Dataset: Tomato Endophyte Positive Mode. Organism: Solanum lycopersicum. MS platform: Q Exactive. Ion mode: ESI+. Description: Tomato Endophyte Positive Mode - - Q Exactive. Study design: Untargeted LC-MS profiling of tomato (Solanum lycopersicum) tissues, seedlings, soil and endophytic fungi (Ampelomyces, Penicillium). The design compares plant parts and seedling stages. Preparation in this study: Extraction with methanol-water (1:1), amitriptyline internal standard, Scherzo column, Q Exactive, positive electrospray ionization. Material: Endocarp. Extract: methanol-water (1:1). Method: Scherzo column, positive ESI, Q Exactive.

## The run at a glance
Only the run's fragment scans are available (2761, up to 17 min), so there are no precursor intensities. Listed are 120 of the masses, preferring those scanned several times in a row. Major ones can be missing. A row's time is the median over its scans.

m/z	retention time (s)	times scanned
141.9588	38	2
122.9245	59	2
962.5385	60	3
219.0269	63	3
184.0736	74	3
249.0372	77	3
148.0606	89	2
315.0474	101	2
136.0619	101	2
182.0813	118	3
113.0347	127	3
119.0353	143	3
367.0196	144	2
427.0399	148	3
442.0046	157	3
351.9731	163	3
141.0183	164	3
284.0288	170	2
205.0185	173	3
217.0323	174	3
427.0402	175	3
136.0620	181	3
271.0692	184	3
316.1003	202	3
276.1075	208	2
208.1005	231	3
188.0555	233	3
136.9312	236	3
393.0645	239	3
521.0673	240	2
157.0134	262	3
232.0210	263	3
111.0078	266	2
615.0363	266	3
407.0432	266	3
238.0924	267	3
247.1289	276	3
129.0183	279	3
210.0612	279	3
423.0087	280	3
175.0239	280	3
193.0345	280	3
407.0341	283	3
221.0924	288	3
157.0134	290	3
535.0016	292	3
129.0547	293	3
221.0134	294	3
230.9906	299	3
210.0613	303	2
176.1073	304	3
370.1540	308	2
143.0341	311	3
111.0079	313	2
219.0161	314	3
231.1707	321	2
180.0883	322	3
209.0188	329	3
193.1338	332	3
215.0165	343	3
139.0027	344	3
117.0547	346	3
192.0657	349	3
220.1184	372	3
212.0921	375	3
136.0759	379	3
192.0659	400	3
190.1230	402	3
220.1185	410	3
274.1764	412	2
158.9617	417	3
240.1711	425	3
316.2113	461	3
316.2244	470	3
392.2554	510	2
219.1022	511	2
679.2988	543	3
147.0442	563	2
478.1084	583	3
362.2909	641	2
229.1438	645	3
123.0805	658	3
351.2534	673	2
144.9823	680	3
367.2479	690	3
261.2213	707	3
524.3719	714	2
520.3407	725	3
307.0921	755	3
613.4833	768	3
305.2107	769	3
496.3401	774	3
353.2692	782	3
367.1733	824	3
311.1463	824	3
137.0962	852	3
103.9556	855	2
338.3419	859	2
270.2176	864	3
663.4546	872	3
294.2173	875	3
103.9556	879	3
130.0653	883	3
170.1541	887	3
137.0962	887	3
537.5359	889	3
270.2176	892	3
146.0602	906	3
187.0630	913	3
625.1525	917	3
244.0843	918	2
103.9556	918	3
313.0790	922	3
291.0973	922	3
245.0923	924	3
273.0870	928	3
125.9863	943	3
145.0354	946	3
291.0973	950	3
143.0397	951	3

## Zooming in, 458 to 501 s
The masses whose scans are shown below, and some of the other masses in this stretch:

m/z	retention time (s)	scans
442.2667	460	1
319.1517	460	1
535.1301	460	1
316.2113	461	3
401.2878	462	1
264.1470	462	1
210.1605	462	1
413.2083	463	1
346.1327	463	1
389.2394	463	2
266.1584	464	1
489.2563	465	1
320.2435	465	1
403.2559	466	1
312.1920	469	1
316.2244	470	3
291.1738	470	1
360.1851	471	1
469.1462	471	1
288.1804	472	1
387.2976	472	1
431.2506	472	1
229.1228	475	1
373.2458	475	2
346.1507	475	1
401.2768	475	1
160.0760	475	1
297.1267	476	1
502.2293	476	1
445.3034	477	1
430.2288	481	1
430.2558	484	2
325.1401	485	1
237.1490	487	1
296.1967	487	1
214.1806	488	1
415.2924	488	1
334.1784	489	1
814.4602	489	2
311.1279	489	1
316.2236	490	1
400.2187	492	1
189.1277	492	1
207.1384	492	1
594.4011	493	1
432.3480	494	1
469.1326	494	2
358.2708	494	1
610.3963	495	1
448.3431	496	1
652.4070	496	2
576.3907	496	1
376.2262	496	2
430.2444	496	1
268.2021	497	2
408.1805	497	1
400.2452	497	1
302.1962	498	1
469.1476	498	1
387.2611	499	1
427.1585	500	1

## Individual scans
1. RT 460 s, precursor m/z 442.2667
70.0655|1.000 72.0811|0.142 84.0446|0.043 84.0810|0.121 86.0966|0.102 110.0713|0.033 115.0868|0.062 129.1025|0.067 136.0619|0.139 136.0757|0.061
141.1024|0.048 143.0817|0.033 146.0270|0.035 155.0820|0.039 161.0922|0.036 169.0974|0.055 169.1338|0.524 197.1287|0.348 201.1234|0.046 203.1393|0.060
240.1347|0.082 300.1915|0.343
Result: Likely formula C20H35N5O6 ([M+H]+, ion C20H36N5O6+). Confidence 0.96. Class: Polypeptides.
Peak formulas, by exact mass: 70.0655 = C4H8N+ | 72.0811 = C4H10N+ | 84.0446 = C4H6NO+ | 84.0810 = C5H10N+ | 86.0966 = C5H12N+ | 115.0868 = C5H11N2O+ | 129.1025 = C6H13N2O+ | 136.0619 = C5H6N5+ | 136.0757 = C8H10NO+ | 141.1024 = C7H13N2O+ | 169.0974 = C8H13N2O2+ | 169.1338 = C9H17N2O+ | 197.1287 = C10H17N2O2+ | 201.1234 = C9H17N2O3+ | 203.1393 = C9H19N2O3+ | 240.1347 = C11H18N3O3+ | 300.1915 = C14H26N3O4+

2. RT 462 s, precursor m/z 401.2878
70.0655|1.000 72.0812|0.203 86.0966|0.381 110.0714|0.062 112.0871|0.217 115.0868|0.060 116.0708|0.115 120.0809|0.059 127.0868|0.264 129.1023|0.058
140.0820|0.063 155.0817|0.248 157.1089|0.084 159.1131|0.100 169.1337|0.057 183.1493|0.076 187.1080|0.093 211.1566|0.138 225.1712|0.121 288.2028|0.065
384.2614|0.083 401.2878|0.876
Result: Likely formula C18H36N6O4 ([M+H]+, ion C18H37N6O4+). Confidence 0.98.
Peak formulas, by exact mass: 70.0655 = C4H8N+ | 72.0812 = C4H10N+ | 86.0966 = C5H12N+ | 110.0714 = C5H8N3+ | 112.0871 = C5H10N3+ | 115.0868 = C5H11N2O+ | 116.0708 = C5H10NO2+ | 120.0809 = C8H10N+ | 127.0868 = C6H11N2O+ | 129.1023 = C6H13N2O+ | 140.0820 = C6H10N3O+ | 155.0817 = C7H11N2O2+ | 157.1089 = C6H13N4O+ | 159.1131 = C7H15N2O2+ | 169.1337 = C9H17N2O+ | 183.1493 = C10H19N2O+ | 187.1080 = C8H15N2O3+ | 211.1566 = C10H19N4O+ | 225.1712 = C11H21N4O+ | 288.2028 = C12H26N5O3+ | 384.2614 = C18H34N5O4+ | 401.2878 = C18H37N6O4+ precursor

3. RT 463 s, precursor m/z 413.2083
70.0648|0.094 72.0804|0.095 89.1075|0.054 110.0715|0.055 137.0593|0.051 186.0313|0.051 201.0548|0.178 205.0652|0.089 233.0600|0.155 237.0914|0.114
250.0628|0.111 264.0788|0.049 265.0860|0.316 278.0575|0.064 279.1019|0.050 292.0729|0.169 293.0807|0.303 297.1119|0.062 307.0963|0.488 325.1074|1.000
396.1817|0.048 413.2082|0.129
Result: Likely formula C23H28N2O5 ([M+H]+, ion C23H29N2O5+). Confidence 0.92.
Peak formulas, by exact mass: 70.0648 = C4H8N+ | 72.0804 = C4H10N+ | 89.1075 = C4H13N2+ | 137.0593 = C8H9O2+ | 201.0548 = C12H9O3+ | 205.0652 = C15H9O+ | 237.0914 = C16H13O2+ | 250.0628 = C16H10O3+• | 265.0860 = C17H13O3+ | 279.1019 = C18H15O3+ | 297.1119 = C18H17O4+ | 325.1074 = C19H17O5+ | 396.1817 = C23H26NO5+ | 413.2082 = C23H29N2O5+ precursor

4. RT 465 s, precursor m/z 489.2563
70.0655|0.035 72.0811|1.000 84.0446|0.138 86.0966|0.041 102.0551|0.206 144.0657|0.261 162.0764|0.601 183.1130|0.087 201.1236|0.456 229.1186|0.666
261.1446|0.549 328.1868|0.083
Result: Likely formula C21H36N4O9 ([M+H]+, ion C21H37N4O9+). Confidence 1.00.
Peak formulas, by exact mass: 72.0811 = C4H10N+ | 84.0446 = C4H6NO+ | 86.0966 = C5H12N+ | 102.0551 = C4H8NO2+ | 144.0657 = C6H10NO3+ | 162.0764 = C6H12NO4+ | 183.1130 = C9H15N2O2+ | 201.1236 = C9H17N2O3+ | 229.1186 = C10H17N2O4+ | 261.1446 = C11H21N2O5+ | 328.1868 = C15H26N3O5+

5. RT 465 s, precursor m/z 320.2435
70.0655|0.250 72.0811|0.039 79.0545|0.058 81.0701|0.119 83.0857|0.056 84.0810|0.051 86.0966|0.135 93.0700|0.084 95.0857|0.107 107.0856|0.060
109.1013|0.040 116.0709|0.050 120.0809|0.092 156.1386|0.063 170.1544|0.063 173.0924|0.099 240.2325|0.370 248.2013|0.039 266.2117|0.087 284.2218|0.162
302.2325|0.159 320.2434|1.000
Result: Likely formula C16H33NO5 ([M+H]+, ion C16H34NO5+). Confidence 0.82.
Peak formulas, by exact mass: 70.0655 = C4H8N+ | 72.0811 = C4H10N+ | 79.0545 = C6H7+ | 81.0701 = C6H9+ | 83.0857 = C6H11+ | 84.0810 = C5H10N+ | 86.0966 = C5H12N+ | 93.0700 = C7H9+ | 95.0857 = C7H11+ | 107.0856 = C8H11+ | 109.1013 = C8H13+ | 116.0709 = C5H10NO2+ | 120.0809 = C8H10N+ | 156.1386 = C9H18NO+ | 170.1544 = C10H20NO+ | 240.2325 = C15H30NO+ | 248.2013 = C16H26NO+ | 266.2117 = C16H28NO2+ | 284.2218 = C16H30NO3+ | 302.2325 = C16H32NO4+ | 320.2434 = C16H34NO5+ precursor

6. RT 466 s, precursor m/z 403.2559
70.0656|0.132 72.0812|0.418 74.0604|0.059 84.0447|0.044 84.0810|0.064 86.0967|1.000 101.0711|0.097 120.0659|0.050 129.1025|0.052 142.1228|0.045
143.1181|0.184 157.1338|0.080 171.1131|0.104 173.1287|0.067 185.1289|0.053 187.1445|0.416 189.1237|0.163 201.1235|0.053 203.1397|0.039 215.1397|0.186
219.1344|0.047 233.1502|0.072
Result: Likely formula C18H34N4O6 ([M+H]+, ion C18H35N4O6+). Confidence 0.91.
Peak formulas, by exact mass: 70.0656 = C4H8N+ | 72.0812 = C4H10N+ | 74.0604 = C3H8NO+ | 84.0447 = C4H6NO+ | 84.0810 = C5H10N+ | 86.0967 = C5H12N+ | 101.0711 = C4H9N2O+ | 120.0659 = C4H10NO3+ | 129.1025 = C6H13N2O+ | 142.1228 = C8H16NO+ | 143.1181 = C7H15N2O+ | 157.1338 = C8H17N2O+ | 171.1131 = C8H15N2O2+ | 173.1287 = C8H17N2O2+ | 185.1289 = C9H17N2O2+ | 187.1445 = C9H19N2O2+ | 189.1237 = C8H17N2O3+ | 201.1235 = C9H17N2O3+ | 215.1397 = C10H19N2O3+ | 219.1344 = C9H19N2O4+ | 233.1502 = C10H21N2O4+

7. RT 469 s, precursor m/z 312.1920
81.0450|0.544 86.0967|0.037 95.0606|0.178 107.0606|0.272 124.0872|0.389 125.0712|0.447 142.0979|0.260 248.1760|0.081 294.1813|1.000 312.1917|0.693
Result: Likely formula C15H25N3O4 ([M+H]+, ion C15H26N3O4+). Confidence 0.92.
Peak formulas, by exact mass: 81.0450 = C4H5N2+ | 95.0606 = C5H7N2+ | 107.0606 = C6H7N2+ | 124.0872 = C6H10N3+ | 125.0712 = C6H9N2O+ | 142.0979 = C6H12N3O+ | 248.1760 = C14H22N3O+ | 294.1813 = C15H24N3O3+ | 312.1917 = C15H26N3O4+ precursor
Possible structures for C15H25N3O4 [M+H]+ (probability): O=C(O)CCCCCCCC(=O)NC(CO)Cc1cnc[nH]1 (in silico): 0.22 | none of these: 0.78

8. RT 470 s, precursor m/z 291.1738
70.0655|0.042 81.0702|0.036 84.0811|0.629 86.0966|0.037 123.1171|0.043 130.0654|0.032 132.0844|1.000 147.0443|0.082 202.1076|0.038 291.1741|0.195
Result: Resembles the [M+H]+ spectrum of Met-Leu (CSCCC(N)C(=O)NC(CC(C)C)C(=O)O, m/z 263.1424); the precursor differs by +C2H4. 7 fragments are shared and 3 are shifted. Likely C13H26N2O3S, observed as [M+H]+. Treat the relationship as a lead only.
Peak formulas, by exact mass: 70.0655 = C4H8N+ | 84.0811 = C5H10N+ | 86.0966 = C5H12N+ | 132.0844 = C6H14NS+ | 291.1741 = C13H27N2O3S+ precursor

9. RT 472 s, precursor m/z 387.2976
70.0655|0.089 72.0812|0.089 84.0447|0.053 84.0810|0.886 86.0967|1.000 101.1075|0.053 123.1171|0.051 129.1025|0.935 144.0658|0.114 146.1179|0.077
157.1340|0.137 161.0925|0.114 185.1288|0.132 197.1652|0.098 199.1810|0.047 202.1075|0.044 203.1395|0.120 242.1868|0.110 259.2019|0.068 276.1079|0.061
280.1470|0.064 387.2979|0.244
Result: Likely formula C19H38N4O4 ([M+H]+, ion C19H39N4O4+). Confidence 0.98. Class: Polypeptides.
Peak formulas, by exact mass: 70.0655 = C4H8N+ | 72.0812 = C4H10N+ | 84.0447 = C4H6NO+ | 84.0810 = C5H10N+ | 86.0967 = C5H12N+ | 101.1075 = C5H13N2+ | 123.1171 = C9H15+ | 129.1025 = C6H13N2O+ | 144.0658 = C6H10NO3+ | 146.1179 = C7H16NO2+ | 157.1340 = C8H17N2O+ | 161.0925 = C6H13N2O3+ | 185.1288 = C9H17N2O2+ | 197.1652 = C11H21N2O+ | 199.1810 = C11H23N2O+ | 202.1075 = C9H16NO4+ | 203.1395 = C9H19N2O3+ | 242.1868 = C12H24N3O2+ | 259.2019 = C13H27N2O3+ | 387.2979 = C19H39N4O4+ precursor

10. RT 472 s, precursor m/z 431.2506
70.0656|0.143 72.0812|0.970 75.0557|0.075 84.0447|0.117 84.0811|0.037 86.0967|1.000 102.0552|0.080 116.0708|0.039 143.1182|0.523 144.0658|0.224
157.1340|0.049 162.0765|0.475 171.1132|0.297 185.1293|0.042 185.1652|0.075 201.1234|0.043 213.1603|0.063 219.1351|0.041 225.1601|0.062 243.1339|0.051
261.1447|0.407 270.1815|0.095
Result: Likely formula C19H34N4O7 ([M+H]+, ion C19H35N4O7+). Confidence 0.99.
Peak formulas, by exact mass: 70.0656 = C4H8N+ | 72.0812 = C4H10N+ | 75.0557 = C2H7N2O+ | 84.0447 = C4H6NO+ | 86.0967 = C5H12N+ | 102.0552 = C4H8NO2+ | 143.1182 = C7H15N2O+ | 144.0658 = C6H10NO3+ | 157.1340 = C8H17N2O+ | 162.0765 = C6H12NO4+ | 171.1132 = C8H15N2O2+ | 185.1293 = C9H17N2O2+ | 185.1652 = C10H21N2O+ | 201.1234 = C9H17N2O3+ | 213.1603 = C11H21N2O2+ | 219.1351 = C9H19N2O4+ | 225.1601 = C12H21N2O2+ | 243.1339 = C11H19N2O4+ | 261.1447 = C11H21N2O5+ | 270.1815 = C13H24N3O3+

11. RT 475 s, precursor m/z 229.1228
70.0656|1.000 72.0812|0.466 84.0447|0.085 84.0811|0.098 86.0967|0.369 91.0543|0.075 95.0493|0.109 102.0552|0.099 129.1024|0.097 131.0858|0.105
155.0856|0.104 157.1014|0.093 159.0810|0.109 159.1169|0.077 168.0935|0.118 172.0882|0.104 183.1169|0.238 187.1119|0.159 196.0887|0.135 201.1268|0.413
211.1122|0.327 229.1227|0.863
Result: Losses from the precursor: H2O to 211.1122, C2H2O to 187.1119, CH2O2 to 183.1169. Small ions: 159.1169 C12H15+, 157.1014 C12H13+, 155.0856 C12H11+, 131.0858 C10H11+, 95.0493 C6H7O+, 91.0543 C7H7+, 86.0967 C5H12N+, 84.0811 C5H10N+, 72.0812 C4H10N+, 70.0656 C4H8N+.

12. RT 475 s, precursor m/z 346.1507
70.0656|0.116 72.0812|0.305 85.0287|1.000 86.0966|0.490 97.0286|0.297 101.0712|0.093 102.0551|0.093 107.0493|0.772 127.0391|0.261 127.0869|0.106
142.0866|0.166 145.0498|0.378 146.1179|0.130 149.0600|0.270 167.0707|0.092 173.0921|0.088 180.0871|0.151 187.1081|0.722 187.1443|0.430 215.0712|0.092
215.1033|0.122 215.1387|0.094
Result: Ion formula C15H24NO8+; adduct and structure open. Confidence 0.96. Class: Organooxygen compounds.
Peak formulas, by exact mass: 85.0287 = C4H5O2+ | 97.0286 = C5H5O2+ | 107.0493 = C7H7O+ | 127.0391 = C6H7O3+ | 145.0498 = C6H9O4+ | 149.0600 = C9H9O2+ | 167.0707 = C9H11O3+ | 180.0871 = C6H14NO5+ | 215.0712 = C13H11O3+

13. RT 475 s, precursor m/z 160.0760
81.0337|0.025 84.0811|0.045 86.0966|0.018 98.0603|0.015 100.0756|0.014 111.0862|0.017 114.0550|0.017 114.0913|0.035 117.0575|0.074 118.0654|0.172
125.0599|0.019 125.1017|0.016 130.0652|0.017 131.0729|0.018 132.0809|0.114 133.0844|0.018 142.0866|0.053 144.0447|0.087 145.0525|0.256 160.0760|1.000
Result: Ion formula C10H10NO+; adduct and structure open. May be an in-source fragment. Confidence 1.00.
Peak formulas, by exact mass: 81.0337 = C5H5O+ | 117.0575 = C8H7N+• | 118.0654 = C8H8N+ | 130.0652 = C9H8N+ | 132.0809 = C9H10N+ | 144.0447 = C9H6NO+ | 145.0525 = C9H7NO+• | 160.0760 = C10H10NO+ precursor

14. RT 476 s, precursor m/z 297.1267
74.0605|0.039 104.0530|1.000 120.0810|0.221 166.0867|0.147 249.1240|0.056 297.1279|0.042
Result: [M+H]+ of C14H20N2O3S. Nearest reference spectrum H-Met-Phe-OH, CSCCC(N)C(=O)NC(Cc1ccccc1)C(=O)O; the fit is partial, so an isomer is as likely. Class: Organic acids and derivatives > Carboxylic acids and derivatives.
Peak formulas, by exact mass: 74.0605 = C3H8NO+ | 104.0530 = C4H10NS+ | 120.0810 = C8H10N+ | 166.0867 = C9H12NO2+ | 249.1240 = C13H17N2O3+ | 297.1279 = C14H21N2O3S+ precursor

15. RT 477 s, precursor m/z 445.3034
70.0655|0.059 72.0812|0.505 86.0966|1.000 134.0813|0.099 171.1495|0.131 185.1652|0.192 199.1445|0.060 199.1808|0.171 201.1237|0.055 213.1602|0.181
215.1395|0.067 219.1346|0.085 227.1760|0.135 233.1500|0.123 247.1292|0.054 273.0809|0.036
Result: Likely formula C21H40N4O6 ([M+H]+, ion C21H41N4O6+). Confidence 0.97.
Peak formulas, by exact mass: 70.0655 = C4H8N+ | 72.0812 = C4H10N+ | 86.0966 = C5H12N+ | 134.0813 = C5H12NO3+ | 171.1495 = C9H19N2O+ | 185.1652 = C10H21N2O+ | 199.1445 = C10H19N2O2+ | 199.1808 = C11H23N2O+ | 201.1237 = C9H17N2O3+ | 213.1602 = C11H21N2O2+ | 215.1395 = C10H19N2O3+ | 219.1346 = C9H19N2O4+ | 227.1760 = C12H23N2O2+ | 233.1500 = C10H21N2O4+ | 247.1292 = C10H19N2O5+

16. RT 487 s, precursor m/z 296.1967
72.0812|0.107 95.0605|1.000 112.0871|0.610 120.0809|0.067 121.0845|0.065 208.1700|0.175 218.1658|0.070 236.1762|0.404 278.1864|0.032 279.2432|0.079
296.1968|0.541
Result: Ion formula probably C15H26N3O3+. Another ion of the same compound would help confirm this. Confidence 0.76.
Peak formulas, by exact mass: 72.0812 = C4H10N+ | 95.0605 = C5H7N2+ | 112.0871 = C5H10N3+ | 120.0809 = C8H10N+ | 208.1700 = C13H22NO+ | 218.1658 = C13H20N3+ | 236.1762 = C13H22N3O+ | 296.1968 = C15H26N3O3+ precursor

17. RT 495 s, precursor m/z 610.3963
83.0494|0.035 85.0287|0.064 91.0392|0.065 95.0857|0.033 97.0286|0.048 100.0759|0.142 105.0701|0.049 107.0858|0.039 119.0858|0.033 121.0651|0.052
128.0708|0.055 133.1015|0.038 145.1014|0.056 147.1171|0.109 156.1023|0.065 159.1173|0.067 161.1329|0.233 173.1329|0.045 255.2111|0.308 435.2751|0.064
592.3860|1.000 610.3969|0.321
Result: Likely formula C33H55NO9 ([M+H]+, ion C33H56NO9+). Confidence 0.99. Class: Steroids and steroid derivatives.
Peak formulas, by exact mass: 85.0287 = C4H5O2+ | 91.0392 = C3H7O3+ | 97.0286 = C5H5O2+ | 100.0759 = C5H10NO+ | 105.0701 = C8H9+ | 121.0651 = C8H9O+ | 128.0708 = C6H10NO2+ | 145.1014 = C11H13+ | 147.1171 = C11H15+ | 156.1023 = C8H14NO2+ | 159.1173 = C12H15+ | 161.1329 = C12H17+ | 173.1329 = C13H17+ | 255.2111 = C19H27+ | 435.2751 = C25H39O6+ | 592.3860 = C33H54NO8+ | 610.3969 = C33H56NO9+ precursor
Possible structures for C33H55NO9 [M+H]+ (probability): CC1C2C(CC3C4CCC5CC(OC6OC(CO)C(O)C(O)C6O)CCC5(C)C4CCC32C)OC12NCC(CO)CC2O (in silico): 0.14 | none of these: 0.86

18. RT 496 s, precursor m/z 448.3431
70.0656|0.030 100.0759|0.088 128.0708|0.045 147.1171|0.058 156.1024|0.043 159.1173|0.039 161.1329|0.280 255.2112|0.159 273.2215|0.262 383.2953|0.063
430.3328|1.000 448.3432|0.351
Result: Ion formula C27H46NO4+; adduct and structure open. Confidence 1.00. Class: Steroids and steroid derivatives.
Peak formulas, by exact mass: 100.0759 = C5H10NO+ | 128.0708 = C6H10NO2+ | 147.1171 = C11H15+ | 156.1024 = C8H14NO2+ | 161.1329 = C12H17+ | 255.2112 = C19H27+ | 273.2215 = C19H29O+ | 383.2953 = C26H39O2+ | 430.3328 = C27H44NO3+ | 448.3432 = C27H46NO4+ precursor

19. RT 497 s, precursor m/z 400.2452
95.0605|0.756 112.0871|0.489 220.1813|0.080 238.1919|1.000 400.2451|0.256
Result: Likely formula C19H33N3O6 ([M+H]+, ion C19H34N3O6+). Confidence 0.93.
Peak formulas, by exact mass: 95.0605 = C5H7N2+ | 112.0871 = C5H10N3+ | 220.1813 = C13H22N3+ | 238.1919 = C13H24N3O+ | 400.2451 = C19H34N3O6+ precursor
Possible structures for C19H33N3O6 [M+H]+ (probability): CCCCCCCC(=O)NCCc1cncn1C1OC(CO)C(O)C(O)C1O (in silico): 0.18 | none of these: 0.82

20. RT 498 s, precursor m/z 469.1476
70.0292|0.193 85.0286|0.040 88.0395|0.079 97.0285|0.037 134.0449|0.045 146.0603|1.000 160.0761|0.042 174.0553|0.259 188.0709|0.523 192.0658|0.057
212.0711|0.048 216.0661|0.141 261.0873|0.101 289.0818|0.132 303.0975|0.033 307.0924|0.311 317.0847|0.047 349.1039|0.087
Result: Likely formula C20H24N2O11 ([M+H]+, ion C20H25N2O11+). Confidence 1.00.
Peak formulas, by exact mass: 70.0292 = C3H4NO+ | 88.0395 = C3H6NO2+ | 134.0449 = C4H8NO4+ | 146.0603 = C9H8NO+ | 160.0761 = C10H10NO+ | 174.0553 = C10H8NO2+ | 188.0709 = C11H10NO2+ | 192.0658 = C10H10NO3+ | 212.0711 = C13H10NO2+ | 216.0661 = C12H10NO3+ | 261.0873 = C13H13N2O4+ | 289.0818 = C14H13N2O5+ | 307.0924 = C14H15N2O6+ | 317.0847 = C8H17N2O11+ | 349.1039 = C16H17N2O7+
Possible structures for C20H24N2O11 [M+H]+ (probability): O=C(O)CC(NC(=O)CC1C(=O)N(C2OC(CO)C(O)C(O)C2O)c2ccccc21)C(=O)O: 0.19 | none of these: 0.81

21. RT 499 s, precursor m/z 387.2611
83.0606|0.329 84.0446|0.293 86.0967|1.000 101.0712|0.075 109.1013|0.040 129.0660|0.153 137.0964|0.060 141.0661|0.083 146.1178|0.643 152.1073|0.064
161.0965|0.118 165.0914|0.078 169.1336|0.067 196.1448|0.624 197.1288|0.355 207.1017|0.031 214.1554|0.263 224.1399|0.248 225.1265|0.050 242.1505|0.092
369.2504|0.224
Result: Likely formula C18H34N4O5 ([M+H]+, ion C18H35N4O5+). Confidence 0.99.
Peak formulas, by exact mass: 83.0606 = C4H7N2+ | 84.0446 = C4H6NO+ | 86.0967 = C5H12N+ | 101.0712 = C4H9N2O+ | 129.0660 = C5H9N2O2+ | 137.0964 = C9H13O+ | 141.0661 = C6H9N2O2+ | 146.1178 = C7H16NO2+ | 152.1073 = C9H14NO+ | 161.0965 = C11H13O+ | 165.0914 = C10H13O2+ | 169.1336 = C9H17N2O+ | 196.1448 = C10H18N3O+ | 197.1288 = C10H17N2O2+ | 214.1554 = C10H20N3O2+ | 224.1399 = C11H18N3O2+ | 242.1505 = C11H20N3O3+ | 369.2504 = C18H33N4O4+

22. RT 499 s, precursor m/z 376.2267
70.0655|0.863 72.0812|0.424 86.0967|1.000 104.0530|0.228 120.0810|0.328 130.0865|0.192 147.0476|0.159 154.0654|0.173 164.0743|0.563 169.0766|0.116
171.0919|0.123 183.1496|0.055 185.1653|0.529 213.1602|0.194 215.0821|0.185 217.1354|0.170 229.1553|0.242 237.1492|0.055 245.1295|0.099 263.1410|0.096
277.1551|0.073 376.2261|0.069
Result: Small ions: 171.0919 C11H11N2+, 130.0865 C6H12NO2+, 120.0810 C8H10N+, 86.0967 C5H12N+, 72.0812 C4H10N+, 70.0655 C4H8N+. Candidate ion formulas, none certain: C17H34N3O4S+ 0.45.

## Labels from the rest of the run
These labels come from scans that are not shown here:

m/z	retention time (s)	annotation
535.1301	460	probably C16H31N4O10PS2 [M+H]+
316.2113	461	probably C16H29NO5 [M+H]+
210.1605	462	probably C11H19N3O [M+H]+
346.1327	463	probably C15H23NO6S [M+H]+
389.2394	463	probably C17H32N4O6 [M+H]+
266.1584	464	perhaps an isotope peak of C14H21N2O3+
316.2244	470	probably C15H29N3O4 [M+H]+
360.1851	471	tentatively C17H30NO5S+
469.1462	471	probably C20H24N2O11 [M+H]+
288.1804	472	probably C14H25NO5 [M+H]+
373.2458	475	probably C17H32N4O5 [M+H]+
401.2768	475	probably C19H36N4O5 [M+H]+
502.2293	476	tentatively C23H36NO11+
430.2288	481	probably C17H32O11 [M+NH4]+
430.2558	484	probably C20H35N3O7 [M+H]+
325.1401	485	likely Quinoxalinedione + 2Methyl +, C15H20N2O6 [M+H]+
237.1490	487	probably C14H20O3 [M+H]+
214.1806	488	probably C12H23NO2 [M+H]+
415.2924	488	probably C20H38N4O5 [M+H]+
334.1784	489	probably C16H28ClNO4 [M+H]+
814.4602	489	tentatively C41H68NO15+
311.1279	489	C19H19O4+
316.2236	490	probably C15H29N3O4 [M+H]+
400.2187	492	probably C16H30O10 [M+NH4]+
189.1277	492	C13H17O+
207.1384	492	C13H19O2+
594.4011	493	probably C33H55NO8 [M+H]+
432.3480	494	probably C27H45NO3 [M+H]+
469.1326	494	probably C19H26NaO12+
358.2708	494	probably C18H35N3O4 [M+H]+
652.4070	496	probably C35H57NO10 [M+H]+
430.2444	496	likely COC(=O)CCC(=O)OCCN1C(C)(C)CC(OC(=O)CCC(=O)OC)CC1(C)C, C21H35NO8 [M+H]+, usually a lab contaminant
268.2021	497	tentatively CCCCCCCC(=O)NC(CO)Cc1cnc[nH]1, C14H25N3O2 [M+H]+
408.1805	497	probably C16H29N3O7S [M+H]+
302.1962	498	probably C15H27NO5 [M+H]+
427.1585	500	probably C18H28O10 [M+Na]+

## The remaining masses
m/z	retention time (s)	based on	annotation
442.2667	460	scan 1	probably C20H35N5O6 [M+H]+
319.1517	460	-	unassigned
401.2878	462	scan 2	probably C18H36N6O4 [M+H]+
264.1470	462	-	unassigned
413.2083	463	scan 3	probably C23H28N2O5 [M+H]+
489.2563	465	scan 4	probably C21H36N4O9 [M+H]+
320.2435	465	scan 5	probably C16H33NO5 [M+H]+
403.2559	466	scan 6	probably C18H34N4O6 [M+H]+
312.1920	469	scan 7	probably C15H25N3O4 [M+H]+
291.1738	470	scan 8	probably C13H26N2O3S [M+H]+
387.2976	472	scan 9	probably C19H38N4O4 [M+H]+
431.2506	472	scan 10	probably C19H34N4O7 [M+H]+
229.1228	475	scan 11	unassigned
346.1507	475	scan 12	C15H24NO8+
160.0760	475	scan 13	C10H10NO+
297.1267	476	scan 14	tentatively H-Met-Phe-OH or an isomer, C14H20N2O3S [M+H]+
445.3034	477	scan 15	probably C21H40N4O6 [M+H]+
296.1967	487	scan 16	tentatively C15H26N3O3+
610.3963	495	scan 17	probably C33H55NO9 [M+H]+
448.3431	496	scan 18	C27H46NO4+
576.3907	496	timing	probably [M+H-H2O]+ of the molecule that gives 594.4011 (C33H55NO8)
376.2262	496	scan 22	unassigned
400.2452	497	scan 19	probably C19H33N3O6 [M+H]+
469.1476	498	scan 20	probably C20H24N2O11 [M+H]+
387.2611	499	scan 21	probably C18H34N4O5 [M+H]+

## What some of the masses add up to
- At 493 s, 2 masses probably come from one molecule, C33H55NO8: 594.4011 [M+H]+ and 576.3907 [M+H-H2O]+.